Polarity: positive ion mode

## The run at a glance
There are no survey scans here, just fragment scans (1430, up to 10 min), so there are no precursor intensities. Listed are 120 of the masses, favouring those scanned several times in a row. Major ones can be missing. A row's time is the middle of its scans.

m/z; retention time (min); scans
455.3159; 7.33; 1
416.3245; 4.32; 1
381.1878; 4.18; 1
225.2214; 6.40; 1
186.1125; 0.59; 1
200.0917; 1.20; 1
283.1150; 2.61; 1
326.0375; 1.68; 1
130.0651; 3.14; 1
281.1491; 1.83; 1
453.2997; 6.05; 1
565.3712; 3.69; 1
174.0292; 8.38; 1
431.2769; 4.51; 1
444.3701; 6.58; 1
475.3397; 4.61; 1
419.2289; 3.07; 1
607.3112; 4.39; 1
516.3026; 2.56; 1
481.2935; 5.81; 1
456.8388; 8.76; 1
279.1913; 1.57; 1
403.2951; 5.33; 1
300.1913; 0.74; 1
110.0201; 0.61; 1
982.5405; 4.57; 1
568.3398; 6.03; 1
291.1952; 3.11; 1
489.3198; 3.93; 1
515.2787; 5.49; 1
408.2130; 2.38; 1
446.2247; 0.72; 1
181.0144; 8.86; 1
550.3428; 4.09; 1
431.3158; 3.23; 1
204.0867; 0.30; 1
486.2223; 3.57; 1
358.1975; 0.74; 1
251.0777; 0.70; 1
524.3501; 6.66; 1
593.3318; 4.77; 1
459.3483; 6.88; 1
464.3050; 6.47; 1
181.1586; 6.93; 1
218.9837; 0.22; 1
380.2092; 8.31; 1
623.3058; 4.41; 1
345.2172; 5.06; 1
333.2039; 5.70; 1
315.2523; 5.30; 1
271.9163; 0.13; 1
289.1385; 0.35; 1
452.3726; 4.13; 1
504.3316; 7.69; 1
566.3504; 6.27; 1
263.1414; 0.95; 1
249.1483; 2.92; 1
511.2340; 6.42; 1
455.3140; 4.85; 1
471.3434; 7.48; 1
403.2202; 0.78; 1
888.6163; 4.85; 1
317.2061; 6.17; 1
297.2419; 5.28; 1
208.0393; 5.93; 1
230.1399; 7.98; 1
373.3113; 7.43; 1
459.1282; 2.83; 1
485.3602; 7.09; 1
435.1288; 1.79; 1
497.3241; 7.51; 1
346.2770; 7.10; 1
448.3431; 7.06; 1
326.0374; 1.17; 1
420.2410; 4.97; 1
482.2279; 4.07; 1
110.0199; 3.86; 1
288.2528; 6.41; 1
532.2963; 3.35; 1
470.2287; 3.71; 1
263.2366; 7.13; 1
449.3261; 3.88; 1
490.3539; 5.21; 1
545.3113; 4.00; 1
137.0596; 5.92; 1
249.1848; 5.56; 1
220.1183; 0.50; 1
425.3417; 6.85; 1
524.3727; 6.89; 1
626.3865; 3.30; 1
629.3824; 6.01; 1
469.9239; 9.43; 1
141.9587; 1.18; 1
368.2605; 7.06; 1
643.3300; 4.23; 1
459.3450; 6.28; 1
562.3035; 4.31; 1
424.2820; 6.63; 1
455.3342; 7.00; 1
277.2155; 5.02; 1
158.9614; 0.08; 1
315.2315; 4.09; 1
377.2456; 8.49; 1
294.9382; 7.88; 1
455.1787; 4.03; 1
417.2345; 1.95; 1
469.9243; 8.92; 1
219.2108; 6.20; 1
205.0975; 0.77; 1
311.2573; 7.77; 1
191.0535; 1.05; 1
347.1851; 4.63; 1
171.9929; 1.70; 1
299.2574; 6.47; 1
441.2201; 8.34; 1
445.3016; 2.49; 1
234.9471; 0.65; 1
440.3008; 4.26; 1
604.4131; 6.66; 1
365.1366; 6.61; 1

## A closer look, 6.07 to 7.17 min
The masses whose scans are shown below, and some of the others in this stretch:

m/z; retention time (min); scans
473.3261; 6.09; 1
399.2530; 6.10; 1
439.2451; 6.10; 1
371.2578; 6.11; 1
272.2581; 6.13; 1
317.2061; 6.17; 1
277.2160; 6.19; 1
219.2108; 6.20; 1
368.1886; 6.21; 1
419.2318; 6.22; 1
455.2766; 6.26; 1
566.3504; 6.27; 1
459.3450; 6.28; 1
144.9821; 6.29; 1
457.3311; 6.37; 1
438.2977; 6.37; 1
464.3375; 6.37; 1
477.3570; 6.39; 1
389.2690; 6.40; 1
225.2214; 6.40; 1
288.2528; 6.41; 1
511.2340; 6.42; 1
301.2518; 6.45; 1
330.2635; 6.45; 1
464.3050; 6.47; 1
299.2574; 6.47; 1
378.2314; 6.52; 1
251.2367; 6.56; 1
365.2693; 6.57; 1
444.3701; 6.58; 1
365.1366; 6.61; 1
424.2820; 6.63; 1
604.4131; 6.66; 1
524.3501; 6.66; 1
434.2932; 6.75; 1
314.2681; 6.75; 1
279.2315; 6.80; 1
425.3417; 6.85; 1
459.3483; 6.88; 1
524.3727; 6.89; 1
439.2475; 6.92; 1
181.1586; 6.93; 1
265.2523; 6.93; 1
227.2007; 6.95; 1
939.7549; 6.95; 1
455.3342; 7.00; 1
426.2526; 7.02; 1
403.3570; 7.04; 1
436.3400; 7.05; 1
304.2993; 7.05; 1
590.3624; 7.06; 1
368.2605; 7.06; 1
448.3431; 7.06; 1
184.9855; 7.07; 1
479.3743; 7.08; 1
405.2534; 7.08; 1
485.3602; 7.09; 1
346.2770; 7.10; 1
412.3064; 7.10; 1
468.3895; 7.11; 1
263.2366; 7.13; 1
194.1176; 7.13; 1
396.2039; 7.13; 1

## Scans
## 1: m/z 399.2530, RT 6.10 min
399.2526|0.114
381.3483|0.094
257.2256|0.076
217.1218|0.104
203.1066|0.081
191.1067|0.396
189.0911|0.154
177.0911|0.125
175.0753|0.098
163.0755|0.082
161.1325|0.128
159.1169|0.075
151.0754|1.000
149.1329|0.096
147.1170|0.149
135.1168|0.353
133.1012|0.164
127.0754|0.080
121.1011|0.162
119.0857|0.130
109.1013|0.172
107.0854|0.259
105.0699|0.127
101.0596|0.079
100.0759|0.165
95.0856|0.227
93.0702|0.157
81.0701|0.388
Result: Composition C25H35O4+; not identified further. Likely class: Prenol lipids.
Peak assignments: 81.0701: C6H9+; 93.0702: C7H9+; 95.0856: C7H11+; 101.0596: C5H9O2+; 105.0699: C8H9+; 107.0854: C8H11+; 109.1013: C8H13+; 119.0857: C9H11+; 121.1011: C9H13+; 127.0754: C7H11O2+; 133.1012: C10H13+; 135.1168: C10H15+; 147.1170: C11H15+; 149.1329: C11H17+; 151.0754: C9H11O2+; 159.1169: C12H15+; 161.1325: C12H17+; 163.0755: C10H11O2+; 175.0753: C11H11O2+; 177.0911: C11H13O2+; 189.0911: C12H13O2+; 191.1067: C12H15O2+; 203.1066: C13H15O2+; 217.1218: C14H17O2+; 257.2256: C19H29+; 399.2526: C25H35O4+ (precursor)

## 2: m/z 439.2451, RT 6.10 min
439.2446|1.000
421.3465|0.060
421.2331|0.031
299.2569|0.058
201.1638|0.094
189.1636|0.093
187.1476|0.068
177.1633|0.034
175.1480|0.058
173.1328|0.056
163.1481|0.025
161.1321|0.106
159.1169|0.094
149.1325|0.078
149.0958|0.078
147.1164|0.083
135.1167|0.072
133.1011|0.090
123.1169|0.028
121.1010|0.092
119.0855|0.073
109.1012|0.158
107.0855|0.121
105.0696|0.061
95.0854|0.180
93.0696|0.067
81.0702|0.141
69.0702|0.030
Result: Composition C25H36NaO5+; not identified further. Another ion of the same compound would help confirm this.
Peak assignments: 69.0702: C5H9+; 81.0702: C6H9+; 93.0696: C7H9+; 95.0854: C7H11+; 105.0696: C8H9+; 107.0855: C8H11+; 109.1012: C8H13+; 119.0855: C9H11+; 121.1010: C9H13+; 123.1169: C9H15+; 133.1011: C10H13+; 135.1167: C10H15+; 147.1164: C11H15+; 149.0958: C10H13O+; 149.1325: C11H17+; 159.1169: C12H15+; 161.1321: C12H17+; 163.1481: C12H19+; 173.1328: C13H17+; 175.1480: C13H19+; 177.1633: C13H21+; 187.1476: C14H19+; 189.1636: C14H21+; 201.1638: C15H21+; 421.2331: C25H34NaO4+ (loss of H2O); 439.2446: C25H36NaO5+ (precursor)

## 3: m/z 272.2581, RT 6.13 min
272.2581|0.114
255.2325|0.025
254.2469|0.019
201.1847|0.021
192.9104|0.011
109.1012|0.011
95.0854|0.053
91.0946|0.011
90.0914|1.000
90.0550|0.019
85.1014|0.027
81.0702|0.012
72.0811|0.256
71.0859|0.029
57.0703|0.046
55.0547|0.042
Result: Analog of Lauric isopropanolamide (CCCCCCCCCCCC(=O)NCC(C)O); mass difference +14.0157, +CH2. Ion C16H34NO2+, neutral C16H33NO2. Most simply one more CH2 (methylated form or homolog), position undetermined.
Peak assignments: 57.0703: C4H9+; 71.0859: C5H11+; 72.0811: C4H10N+; 81.0702: C6H9+; 85.1014: C6H13+; 90.0914: C4H12NO+; 95.0854: C7H11+; 109.1012: C8H13+; 254.2469: C16H32NO+ (loss of H2O); 255.2325: C16H31O2+ (loss of NH3); 272.2581: C16H34NO2+ (precursor)

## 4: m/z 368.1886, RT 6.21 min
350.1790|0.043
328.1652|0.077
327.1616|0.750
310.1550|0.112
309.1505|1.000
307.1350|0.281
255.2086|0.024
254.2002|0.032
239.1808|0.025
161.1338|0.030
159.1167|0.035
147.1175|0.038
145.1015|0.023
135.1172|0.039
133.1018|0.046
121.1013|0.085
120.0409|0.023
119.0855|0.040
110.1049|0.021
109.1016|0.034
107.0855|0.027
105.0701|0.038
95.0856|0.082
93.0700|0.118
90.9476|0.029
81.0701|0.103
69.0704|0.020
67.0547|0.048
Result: Level 4: C19H30NO4S+.
Peak assignments: 67.0547: C5H7+; 81.0701: C6H9+; 93.0700: C7H9+; 95.0856: C7H11+; 119.0855: C9H11+; 121.1013: C9H13+; 133.1018: C10H13+; 307.1350: C17H23O3S+ (loss of C2H7NO); 309.1505: C17H25O3S+ (loss of C2H5NO); 327.1616: C17H27O4S+ (loss of C2H3N); 350.1790: C19H28NO3S+ (loss of H2O)

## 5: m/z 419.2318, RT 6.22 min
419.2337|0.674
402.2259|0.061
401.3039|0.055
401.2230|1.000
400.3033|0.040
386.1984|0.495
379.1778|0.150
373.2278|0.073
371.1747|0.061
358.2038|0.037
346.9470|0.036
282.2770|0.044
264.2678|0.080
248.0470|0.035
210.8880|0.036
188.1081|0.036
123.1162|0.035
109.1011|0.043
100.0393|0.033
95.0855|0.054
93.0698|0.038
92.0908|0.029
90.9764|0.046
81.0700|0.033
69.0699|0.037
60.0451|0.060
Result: Composition C26H31N2O3+; not identified further.
Peak assignments: 60.0451: C2H6NO+; 95.0855: C7H11+; 109.1011: C8H13+; 371.1747: C24H23N2O2+; 373.2278: C25H29N2O+ (loss of CH2O2); 386.1984: C25H26N2O2+•; 401.2230: C26H29N2O2+ (loss of H2O); 419.2337: C26H31N2O3+ (precursor)

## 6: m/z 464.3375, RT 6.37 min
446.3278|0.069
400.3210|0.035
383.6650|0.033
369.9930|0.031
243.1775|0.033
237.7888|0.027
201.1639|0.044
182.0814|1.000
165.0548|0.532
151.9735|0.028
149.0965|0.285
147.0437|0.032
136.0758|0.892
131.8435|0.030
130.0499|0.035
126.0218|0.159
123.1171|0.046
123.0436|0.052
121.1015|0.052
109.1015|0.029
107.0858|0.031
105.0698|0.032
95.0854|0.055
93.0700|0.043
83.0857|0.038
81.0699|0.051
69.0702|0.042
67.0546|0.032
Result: C27H46NO5+; most likely C27H45NO5 as [M+H]+. No structure assigned. Likely class: Carboxylic acids and derivatives.
Peak assignments: 69.0702: C5H9+; 81.0699: C6H9+; 93.0700: C7H9+; 95.0854: C7H11+; 121.1015: C9H13+; 123.0436: C7H7O2+; 123.1171: C9H15+; 136.0758: C8H10NO+; 149.0965: C10H13O+; 165.0548: C9H9O3+; 182.0814: C9H12NO3+; 201.1639: C15H21+; 446.3278: C27H44NO4+ (loss of H2O)

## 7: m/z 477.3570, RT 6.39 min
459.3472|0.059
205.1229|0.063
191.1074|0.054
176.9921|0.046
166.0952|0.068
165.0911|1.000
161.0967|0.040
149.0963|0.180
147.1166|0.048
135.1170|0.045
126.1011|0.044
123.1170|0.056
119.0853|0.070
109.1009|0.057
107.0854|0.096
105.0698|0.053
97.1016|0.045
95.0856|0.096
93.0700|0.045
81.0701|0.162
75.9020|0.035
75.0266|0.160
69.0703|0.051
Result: Composition C29H49O5+; not identified further. Likely class: Prenol lipids.
Peak assignments: 69.0703: C5H9+; 81.0701: C6H9+; 93.0700: C7H9+; 95.0856: C7H11+; 97.1016: C7H13+; 105.0698: C8H9+; 107.0854: C8H11+; 109.1009: C8H13+; 119.0853: C9H11+; 123.1170: C9H15+; 135.1170: C10H15+; 147.1166: C11H15+; 149.0963: C10H13O+; 161.0967: C11H13O+; 165.0911: C10H13O2+; 191.1074: C12H15O2+; 205.1229: C13H17O2+; 459.3472: C29H47O4+ (loss of H2O)

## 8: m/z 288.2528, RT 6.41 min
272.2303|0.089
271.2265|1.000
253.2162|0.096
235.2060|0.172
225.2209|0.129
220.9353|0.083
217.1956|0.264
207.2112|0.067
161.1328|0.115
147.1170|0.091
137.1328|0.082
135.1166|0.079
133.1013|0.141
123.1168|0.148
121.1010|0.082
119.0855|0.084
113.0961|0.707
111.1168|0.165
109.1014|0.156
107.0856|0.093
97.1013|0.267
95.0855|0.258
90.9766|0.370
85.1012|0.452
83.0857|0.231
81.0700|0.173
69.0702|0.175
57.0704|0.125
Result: Composition C16H34NO3+; not identified further.
Peak assignments: 57.0704: C4H9+; 69.0702: C5H9+; 81.0700: C6H9+; 83.0857: C6H11+; 85.1012: C6H13+; 95.0855: C7H11+; 97.1013: C7H13+; 107.0856: C8H11+; 109.1014: C8H13+; 111.1168: C8H15+; 113.0961: C7H13O+; 119.0855: C9H11+; 121.1010: C9H13+; 123.1168: C9H15+; 133.1013: C10H13+; 135.1166: C10H15+; 137.1328: C10H17+; 147.1170: C11H15+; 207.2112: C15H27+; 217.1956: C16H25+; 225.2209: C15H29O+ (loss of CH5NO2); 235.2060: C16H27O+ (loss of 2 H2O + NH3); 253.2162: C16H29O2+ (loss of H2O + NH3); 271.2265: C16H31O3+ (loss of NH3)

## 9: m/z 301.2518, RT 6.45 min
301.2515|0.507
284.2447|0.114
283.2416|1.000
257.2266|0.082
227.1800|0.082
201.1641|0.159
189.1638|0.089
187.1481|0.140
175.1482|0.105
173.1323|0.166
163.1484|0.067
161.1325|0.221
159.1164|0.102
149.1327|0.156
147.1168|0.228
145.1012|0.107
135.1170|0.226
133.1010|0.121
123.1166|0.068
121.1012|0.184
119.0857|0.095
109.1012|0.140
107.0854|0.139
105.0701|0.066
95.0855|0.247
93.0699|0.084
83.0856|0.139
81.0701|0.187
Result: Composition C21H33O+; not identified further.
Candidates, with the chance of each: 3alpha-hydroxy-5alpha-pregnan-20-one, CC(=O)C1CCC2C3CCC4CC(O)CCC4(C)C3CCC12C as [M+H-H2O]+: 0.16; 5alpha-Pregn-2-en-20-one, CC(=O)C1CCC2C3CCC4CC=CCC4(C)C3CCC12C as [M+H]+: 0.04; something else: 0.80
Peak assignments: 81.0701: C6H9+; 83.0856: C6H11+; 93.0699: C7H9+; 95.0855: C7H11+; 105.0701: C8H9+; 107.0854: C8H11+; 109.1012: C8H13+; 119.0857: C9H11+; 121.1012: C9H13+; 123.1166: C9H15+; 133.1010: C10H13+; 135.1170: C10H15+; 145.1012: C11H13+; 147.1168: C11H15+; 149.1327: C11H17+; 159.1164: C12H15+; 161.1325: C12H17+; 163.1484: C12H19+; 173.1323: C13H17+; 175.1482: C13H19+; 187.1481: C14H19+; 189.1638: C14H21+; 201.1641: C15H21+; 227.1800: C17H23+ (loss of C4H10O); 257.2266: C19H29+ (loss of C2H4O); 283.2416: C21H31+ (loss of H2O); 301.2515: C21H33O+ (precursor)

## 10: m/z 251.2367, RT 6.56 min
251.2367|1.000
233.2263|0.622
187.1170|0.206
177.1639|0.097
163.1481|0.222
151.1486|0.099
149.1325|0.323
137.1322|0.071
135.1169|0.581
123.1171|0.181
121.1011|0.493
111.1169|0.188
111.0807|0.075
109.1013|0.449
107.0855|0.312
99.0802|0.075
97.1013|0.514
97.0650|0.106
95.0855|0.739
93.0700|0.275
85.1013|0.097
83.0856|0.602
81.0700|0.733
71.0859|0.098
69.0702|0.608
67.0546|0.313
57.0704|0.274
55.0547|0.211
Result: Composition C17H31O+; not identified further.
Peak assignments: 55.0547: C4H7+; 57.0704: C4H9+; 67.0546: C5H7+; 69.0702: C5H9+; 71.0859: C5H11+; 81.0700: C6H9+; 83.0856: C6H11+; 85.1013: C6H13+; 93.0700: C7H9+; 95.0855: C7H11+; 97.0650: C6H9O+; 97.1013: C7H13+; 99.0802: C6H11O+; 107.0855: C8H11+; 109.1013: C8H13+; 111.0807: C7H11O+; 111.1169: C8H15+; 121.1011: C9H13+; 123.1171: C9H15+; 135.1169: C10H15+; 137.1322: C10H17+; 149.1325: C11H17+; 151.1486: C11H19+; 163.1481: C12H19+ (loss of C5H12O); 177.1639: C13H21+ (loss of C4H10O); 233.2263: C17H29+ (loss of H2O); 251.2367: C17H31O+ (precursor)

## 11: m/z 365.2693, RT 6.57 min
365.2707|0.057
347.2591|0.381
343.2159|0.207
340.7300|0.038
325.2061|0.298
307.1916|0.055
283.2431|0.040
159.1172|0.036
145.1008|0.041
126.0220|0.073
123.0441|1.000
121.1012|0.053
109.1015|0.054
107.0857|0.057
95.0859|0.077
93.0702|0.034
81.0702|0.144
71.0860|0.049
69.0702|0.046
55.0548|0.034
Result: Composition C22H37O4+; not identified further.
Peak assignments: 69.0702: C5H9+; 71.0860: C5H11+; 81.0702: C6H9+; 95.0859: C7H11+; 107.0857: C8H11+; 109.1015: C8H13+; 121.1012: C9H13+; 123.0441: C7H7O2+; 145.1008: C11H13+; 307.1916: C18H27O4+ (loss of C4H10); 347.2591: C22H35O3+ (loss of H2O); 365.2707: C22H37O4+ (precursor)

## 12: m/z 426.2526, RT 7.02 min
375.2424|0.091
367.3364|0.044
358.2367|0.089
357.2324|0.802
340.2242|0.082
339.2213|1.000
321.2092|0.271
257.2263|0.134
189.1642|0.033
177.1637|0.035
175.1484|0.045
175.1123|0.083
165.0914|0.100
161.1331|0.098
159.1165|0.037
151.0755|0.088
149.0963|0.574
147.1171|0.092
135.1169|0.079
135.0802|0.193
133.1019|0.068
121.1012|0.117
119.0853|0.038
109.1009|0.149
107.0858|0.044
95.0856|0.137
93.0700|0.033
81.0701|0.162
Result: By mass alone: 161.1331 C12H17+, 149.0963 C10H13O+, 147.1171 C11H15+, 135.1169 C10H15+, 133.1019 C10H13+, 121.1012 C9H13+, 109.1009 C8H13+, 95.0856 C7H11+, 81.0701 C6H9+. No confident formula. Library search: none.

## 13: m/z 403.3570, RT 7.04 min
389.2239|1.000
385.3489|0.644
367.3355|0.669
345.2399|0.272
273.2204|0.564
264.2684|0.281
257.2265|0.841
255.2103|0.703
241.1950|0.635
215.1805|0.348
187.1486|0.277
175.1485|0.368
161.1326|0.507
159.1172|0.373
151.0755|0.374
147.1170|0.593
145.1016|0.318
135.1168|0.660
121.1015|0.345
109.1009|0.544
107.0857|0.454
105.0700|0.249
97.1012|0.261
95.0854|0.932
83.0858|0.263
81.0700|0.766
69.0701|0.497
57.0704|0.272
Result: Composition C27H47O2+; not identified further. Likely class: Steroids and steroid derivatives.
Peak assignments: 57.0704: C4H9+; 69.0701: C5H9+; 81.0700: C6H9+; 83.0858: C6H11+; 95.0854: C7H11+; 97.1012: C7H13+; 105.0700: C8H9+; 107.0857: C8H11+; 109.1009: C8H13+; 121.1015: C9H13+; 135.1168: C10H15+; 145.1016: C11H13+; 147.1170: C11H15+; 151.0755: C9H11O2+; 159.1172: C12H15+; 161.1326: C12H17+; 175.1485: C13H19+; 187.1486: C14H19+; 215.1805: C16H23+; 257.2265: C19H29+; 273.2204: C19H29O+; 367.3355: C27H43+ (loss of 2 H2O); 385.3489: C27H45O+ (loss of H2O)

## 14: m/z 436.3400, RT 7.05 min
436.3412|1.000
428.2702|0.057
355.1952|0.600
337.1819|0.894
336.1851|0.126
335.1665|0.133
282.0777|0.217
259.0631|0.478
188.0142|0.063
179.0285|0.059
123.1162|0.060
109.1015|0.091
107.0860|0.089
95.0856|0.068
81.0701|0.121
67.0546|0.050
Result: Composition C24H47NNaO4+; not identified further. Another ion of the same compound would help confirm this. Some main peaks are unassigned, so the spectrum may be mixed.

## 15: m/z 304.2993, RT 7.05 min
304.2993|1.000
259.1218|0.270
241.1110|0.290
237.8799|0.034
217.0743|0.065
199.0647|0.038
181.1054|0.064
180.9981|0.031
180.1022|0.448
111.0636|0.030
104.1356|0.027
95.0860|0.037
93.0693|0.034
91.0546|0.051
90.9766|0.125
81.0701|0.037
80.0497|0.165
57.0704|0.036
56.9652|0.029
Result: Ion formula probably C21H38N+.

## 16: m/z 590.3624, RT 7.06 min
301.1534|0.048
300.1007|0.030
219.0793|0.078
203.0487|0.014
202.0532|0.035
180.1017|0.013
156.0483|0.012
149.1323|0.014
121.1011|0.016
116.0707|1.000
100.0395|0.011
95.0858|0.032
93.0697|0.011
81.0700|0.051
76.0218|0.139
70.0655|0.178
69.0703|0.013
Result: Ion formula probably C32H52N3O5S+.
Peak assignments: 70.0655: C4H8N+; 76.0218: C2H6NS+; 81.0700: C6H9+; 116.0707: C5H10NO2+; 219.0793: C8H15N2O3S+; 301.1534: C17H21N2O3+

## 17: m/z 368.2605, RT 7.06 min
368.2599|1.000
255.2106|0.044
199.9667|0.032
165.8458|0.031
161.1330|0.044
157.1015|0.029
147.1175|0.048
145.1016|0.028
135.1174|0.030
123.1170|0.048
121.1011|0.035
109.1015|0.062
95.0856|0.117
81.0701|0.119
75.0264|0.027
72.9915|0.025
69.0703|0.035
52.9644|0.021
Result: Ion formula probably C21H38NO2S+. A better scan would help confirm this.
Peak assignments: 69.0703: C5H9+; 75.0264: C3H7S+; 81.0701: C6H9+; 95.0856: C7H11+; 109.1015: C8H13+; 121.1011: C9H13+; 123.1170: C9H15+; 135.1174: C10H15+; 145.1016: C11H13+; 147.1175: C11H15+; 157.1015: C12H13+; 161.1330: C12H17+; 255.2106: C19H27+; 368.2599: C21H38NO2S+ (precursor)

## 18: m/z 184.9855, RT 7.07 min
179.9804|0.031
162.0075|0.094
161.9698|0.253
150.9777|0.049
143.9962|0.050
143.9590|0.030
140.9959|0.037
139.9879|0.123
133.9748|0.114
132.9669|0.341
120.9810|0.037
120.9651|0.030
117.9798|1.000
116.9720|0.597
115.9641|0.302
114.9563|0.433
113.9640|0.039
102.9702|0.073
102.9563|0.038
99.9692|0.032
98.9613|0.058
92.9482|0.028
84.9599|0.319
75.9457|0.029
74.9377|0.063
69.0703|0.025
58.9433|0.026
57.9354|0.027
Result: Likely inorganic or metal-containing ion.

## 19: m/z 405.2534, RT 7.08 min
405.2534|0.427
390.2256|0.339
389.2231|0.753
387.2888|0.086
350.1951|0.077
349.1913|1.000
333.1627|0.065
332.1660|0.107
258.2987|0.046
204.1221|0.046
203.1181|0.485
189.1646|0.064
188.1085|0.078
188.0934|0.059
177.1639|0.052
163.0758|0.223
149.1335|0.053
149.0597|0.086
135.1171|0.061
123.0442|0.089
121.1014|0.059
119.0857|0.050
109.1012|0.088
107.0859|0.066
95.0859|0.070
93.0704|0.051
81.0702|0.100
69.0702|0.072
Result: Ion formula probably C26H33N2O2+.
Peak assignments: 69.0702: C5H9+; 81.0702: C6H9+; 93.0704: C7H9+; 95.0859: C7H11+; 107.0859: C8H11+; 109.1012: C8H13+; 119.0857: C9H11+; 121.1014: C9H13+; 123.0442: C7H7O2+; 135.1171: C10H15+; 149.0597: C9H9O2+; 149.1335: C11H17+; 163.0758: C10H11O2+; 177.1639: C13H21+; 189.1646: C14H21+; 203.1181: C12H15N2O+; 332.1660: C22H22NO2+ (loss of C4H11N); 349.1913: C22H25N2O2+ (loss of C4H8); 389.2231: C25H29N2O2+ (loss of CH4); 405.2534: C26H33N2O2+ (precursor)

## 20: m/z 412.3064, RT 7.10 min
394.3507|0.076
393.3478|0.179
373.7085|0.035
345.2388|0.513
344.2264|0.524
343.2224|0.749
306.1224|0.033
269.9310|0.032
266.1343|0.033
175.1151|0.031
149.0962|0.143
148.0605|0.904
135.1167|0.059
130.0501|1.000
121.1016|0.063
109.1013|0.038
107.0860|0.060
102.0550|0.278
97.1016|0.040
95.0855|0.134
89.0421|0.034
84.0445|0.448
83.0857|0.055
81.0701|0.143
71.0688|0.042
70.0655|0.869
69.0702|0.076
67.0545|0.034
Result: Tentatively the lipid FA 18:1 amide of glutamic acid (C23H41NO5, [M+H]+).
Peak assignments: 69.0702: C5H9+; 70.0655: C4H8N+; 81.0701: C6H9+; 83.0857: C6H11+; 84.0445: C4H6NO+; 95.0855: C7H11+; 97.1016: C7H13+; 102.0550: C4H8NO2+; 107.0860: C8H11+; 121.1016: C9H13+; 130.0501: C5H8NO3+; 135.1167: C10H15+; 148.0605: C5H10NO4+; 149.0962: C10H13O+

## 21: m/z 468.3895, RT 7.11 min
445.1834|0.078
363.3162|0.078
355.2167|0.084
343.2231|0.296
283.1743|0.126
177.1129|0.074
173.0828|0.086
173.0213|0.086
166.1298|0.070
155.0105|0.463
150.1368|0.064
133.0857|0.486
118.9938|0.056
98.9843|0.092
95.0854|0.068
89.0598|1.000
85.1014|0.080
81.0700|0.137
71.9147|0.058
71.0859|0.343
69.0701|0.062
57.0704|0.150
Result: C24H54NO7+; most likely C24H50O7 as [M+NH4]+. No structure assigned.
Candidates for C24H50O7 [M+NH4]+, with the chance of each: Hexaethylene glycol monododecyl ether, CCCCCCCCCCCCOCCOCCOCCOCCOCCOCCO: 0.16; CCCCCCCC(CCCC)OCCOCCOCCOCCOCCOCCO: 0.06; CCCCCCCCCCC(C)OCCOCCOCCOCCOCCOCCO (in silico): 0.05; something else: 0.73
Peak assignments: 57.0704: C4H9+; 69.0701: C5H9+; 71.0859: C5H11+; 81.0700: C6H9+; 85.1014: C6H13+; 95.0854: C7H11+; 283.1743: C12H27O7+

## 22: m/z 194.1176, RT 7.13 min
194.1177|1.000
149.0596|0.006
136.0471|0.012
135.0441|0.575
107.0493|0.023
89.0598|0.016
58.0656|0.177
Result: [M]+ of C11H16NO2; best candidate, uncertain: (4-carboxyphenyl)methyl-trimethylazanium, C[N+](C)(C)Cc1ccc(C(=O)O)cc1.
Candidates for C11H16NO2 [M]+, with the chance of each: (4-carboxyphenyl)methyl-trimethylazanium, C[N+](C)(C)Cc1ccc(C(=O)O)cc1: 0.58; (3-carboxyphenyl)methyl-trimethylazanium, C[N+](C)(C)Cc1cccc(C(=O)O)c1: 0.06; something else: 0.36
Peak assignments: 58.0656: C3H8N+; 135.0441: C8H7O2+ (loss of C3H9N); 194.1177: C11H16NO2+ (precursor)

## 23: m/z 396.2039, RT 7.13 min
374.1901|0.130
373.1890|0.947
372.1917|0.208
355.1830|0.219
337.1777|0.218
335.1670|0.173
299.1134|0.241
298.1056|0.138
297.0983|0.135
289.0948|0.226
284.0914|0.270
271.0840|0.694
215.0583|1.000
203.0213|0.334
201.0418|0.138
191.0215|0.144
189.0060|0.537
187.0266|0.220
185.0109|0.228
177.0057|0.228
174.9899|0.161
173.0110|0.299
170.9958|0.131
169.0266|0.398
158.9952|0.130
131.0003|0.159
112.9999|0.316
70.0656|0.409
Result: Likely metal adduct ion.

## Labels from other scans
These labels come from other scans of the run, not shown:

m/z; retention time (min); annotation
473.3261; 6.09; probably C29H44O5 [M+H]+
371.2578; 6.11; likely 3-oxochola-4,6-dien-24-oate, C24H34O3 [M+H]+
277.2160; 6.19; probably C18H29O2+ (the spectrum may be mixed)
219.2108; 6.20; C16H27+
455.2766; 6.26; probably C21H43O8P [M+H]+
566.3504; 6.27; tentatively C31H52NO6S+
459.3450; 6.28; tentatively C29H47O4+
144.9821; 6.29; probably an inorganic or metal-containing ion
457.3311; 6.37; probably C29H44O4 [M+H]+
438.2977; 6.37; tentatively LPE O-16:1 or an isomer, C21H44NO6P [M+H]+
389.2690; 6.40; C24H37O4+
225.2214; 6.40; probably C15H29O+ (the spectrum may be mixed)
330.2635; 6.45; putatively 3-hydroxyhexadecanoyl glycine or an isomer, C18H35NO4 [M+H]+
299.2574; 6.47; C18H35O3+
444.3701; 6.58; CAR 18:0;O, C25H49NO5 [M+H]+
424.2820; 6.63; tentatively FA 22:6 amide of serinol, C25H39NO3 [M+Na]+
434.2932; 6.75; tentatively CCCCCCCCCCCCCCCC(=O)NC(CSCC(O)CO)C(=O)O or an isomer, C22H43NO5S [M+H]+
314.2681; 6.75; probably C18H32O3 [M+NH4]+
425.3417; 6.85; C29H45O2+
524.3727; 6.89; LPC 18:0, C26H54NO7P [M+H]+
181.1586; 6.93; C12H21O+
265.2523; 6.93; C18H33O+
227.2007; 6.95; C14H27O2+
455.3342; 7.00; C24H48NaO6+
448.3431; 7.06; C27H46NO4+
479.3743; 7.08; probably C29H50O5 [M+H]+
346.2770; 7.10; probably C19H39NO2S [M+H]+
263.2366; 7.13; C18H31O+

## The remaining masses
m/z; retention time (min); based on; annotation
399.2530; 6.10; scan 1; C25H35O4+
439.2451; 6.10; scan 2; probably C25H36NaO5+
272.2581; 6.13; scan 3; C16H34NO2+
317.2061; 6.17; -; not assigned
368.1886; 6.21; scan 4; C19H30NO4S+
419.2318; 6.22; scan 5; C26H31N2O3+
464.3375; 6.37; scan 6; probably C27H45NO5 [M+H]+
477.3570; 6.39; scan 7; C29H49O5+
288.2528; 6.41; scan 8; C16H34NO3+
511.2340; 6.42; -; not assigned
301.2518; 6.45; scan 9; C21H33O+
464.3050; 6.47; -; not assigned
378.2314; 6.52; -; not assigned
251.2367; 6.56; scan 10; C17H31O+
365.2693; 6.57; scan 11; C22H37O4+
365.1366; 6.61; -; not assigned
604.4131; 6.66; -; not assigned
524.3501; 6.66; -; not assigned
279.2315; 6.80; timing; probably [M+H-H2O]+ of the molecule that gives 314.2681 (C18H32O3)
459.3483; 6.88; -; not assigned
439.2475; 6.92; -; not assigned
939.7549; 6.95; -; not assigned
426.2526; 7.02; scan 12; not assigned
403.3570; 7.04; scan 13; C27H47O2+
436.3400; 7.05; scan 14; probably C24H47NNaO4+ (the spectrum may be mixed)
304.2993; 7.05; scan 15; tentatively C21H38N+
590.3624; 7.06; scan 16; tentatively C32H52N3O5S+
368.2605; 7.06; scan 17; tentatively C21H38NO2S+
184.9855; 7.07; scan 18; probably an inorganic or metal-containing ion
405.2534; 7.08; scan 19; tentatively C26H33N2O2+
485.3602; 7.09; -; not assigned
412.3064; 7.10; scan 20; tentatively FA 18:1 amide of glutamic acid, C23H41NO5 [M+H]+
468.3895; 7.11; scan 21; probably C24H50O7 [M+NH4]+
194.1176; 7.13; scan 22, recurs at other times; tentatively (4-carboxyphenyl)methyl-trimethylazanium, C11H16NO2 [M]+, usually a lab contaminant (perhaps background, or a peak's tail)
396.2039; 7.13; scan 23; probably a metal adduct ion

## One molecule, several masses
- At 6.75 min, 2 masses probably come from one molecule, C18H32O3: 314.2681 [M+NH4]+ and 279.2315 [M+H-H2O]+.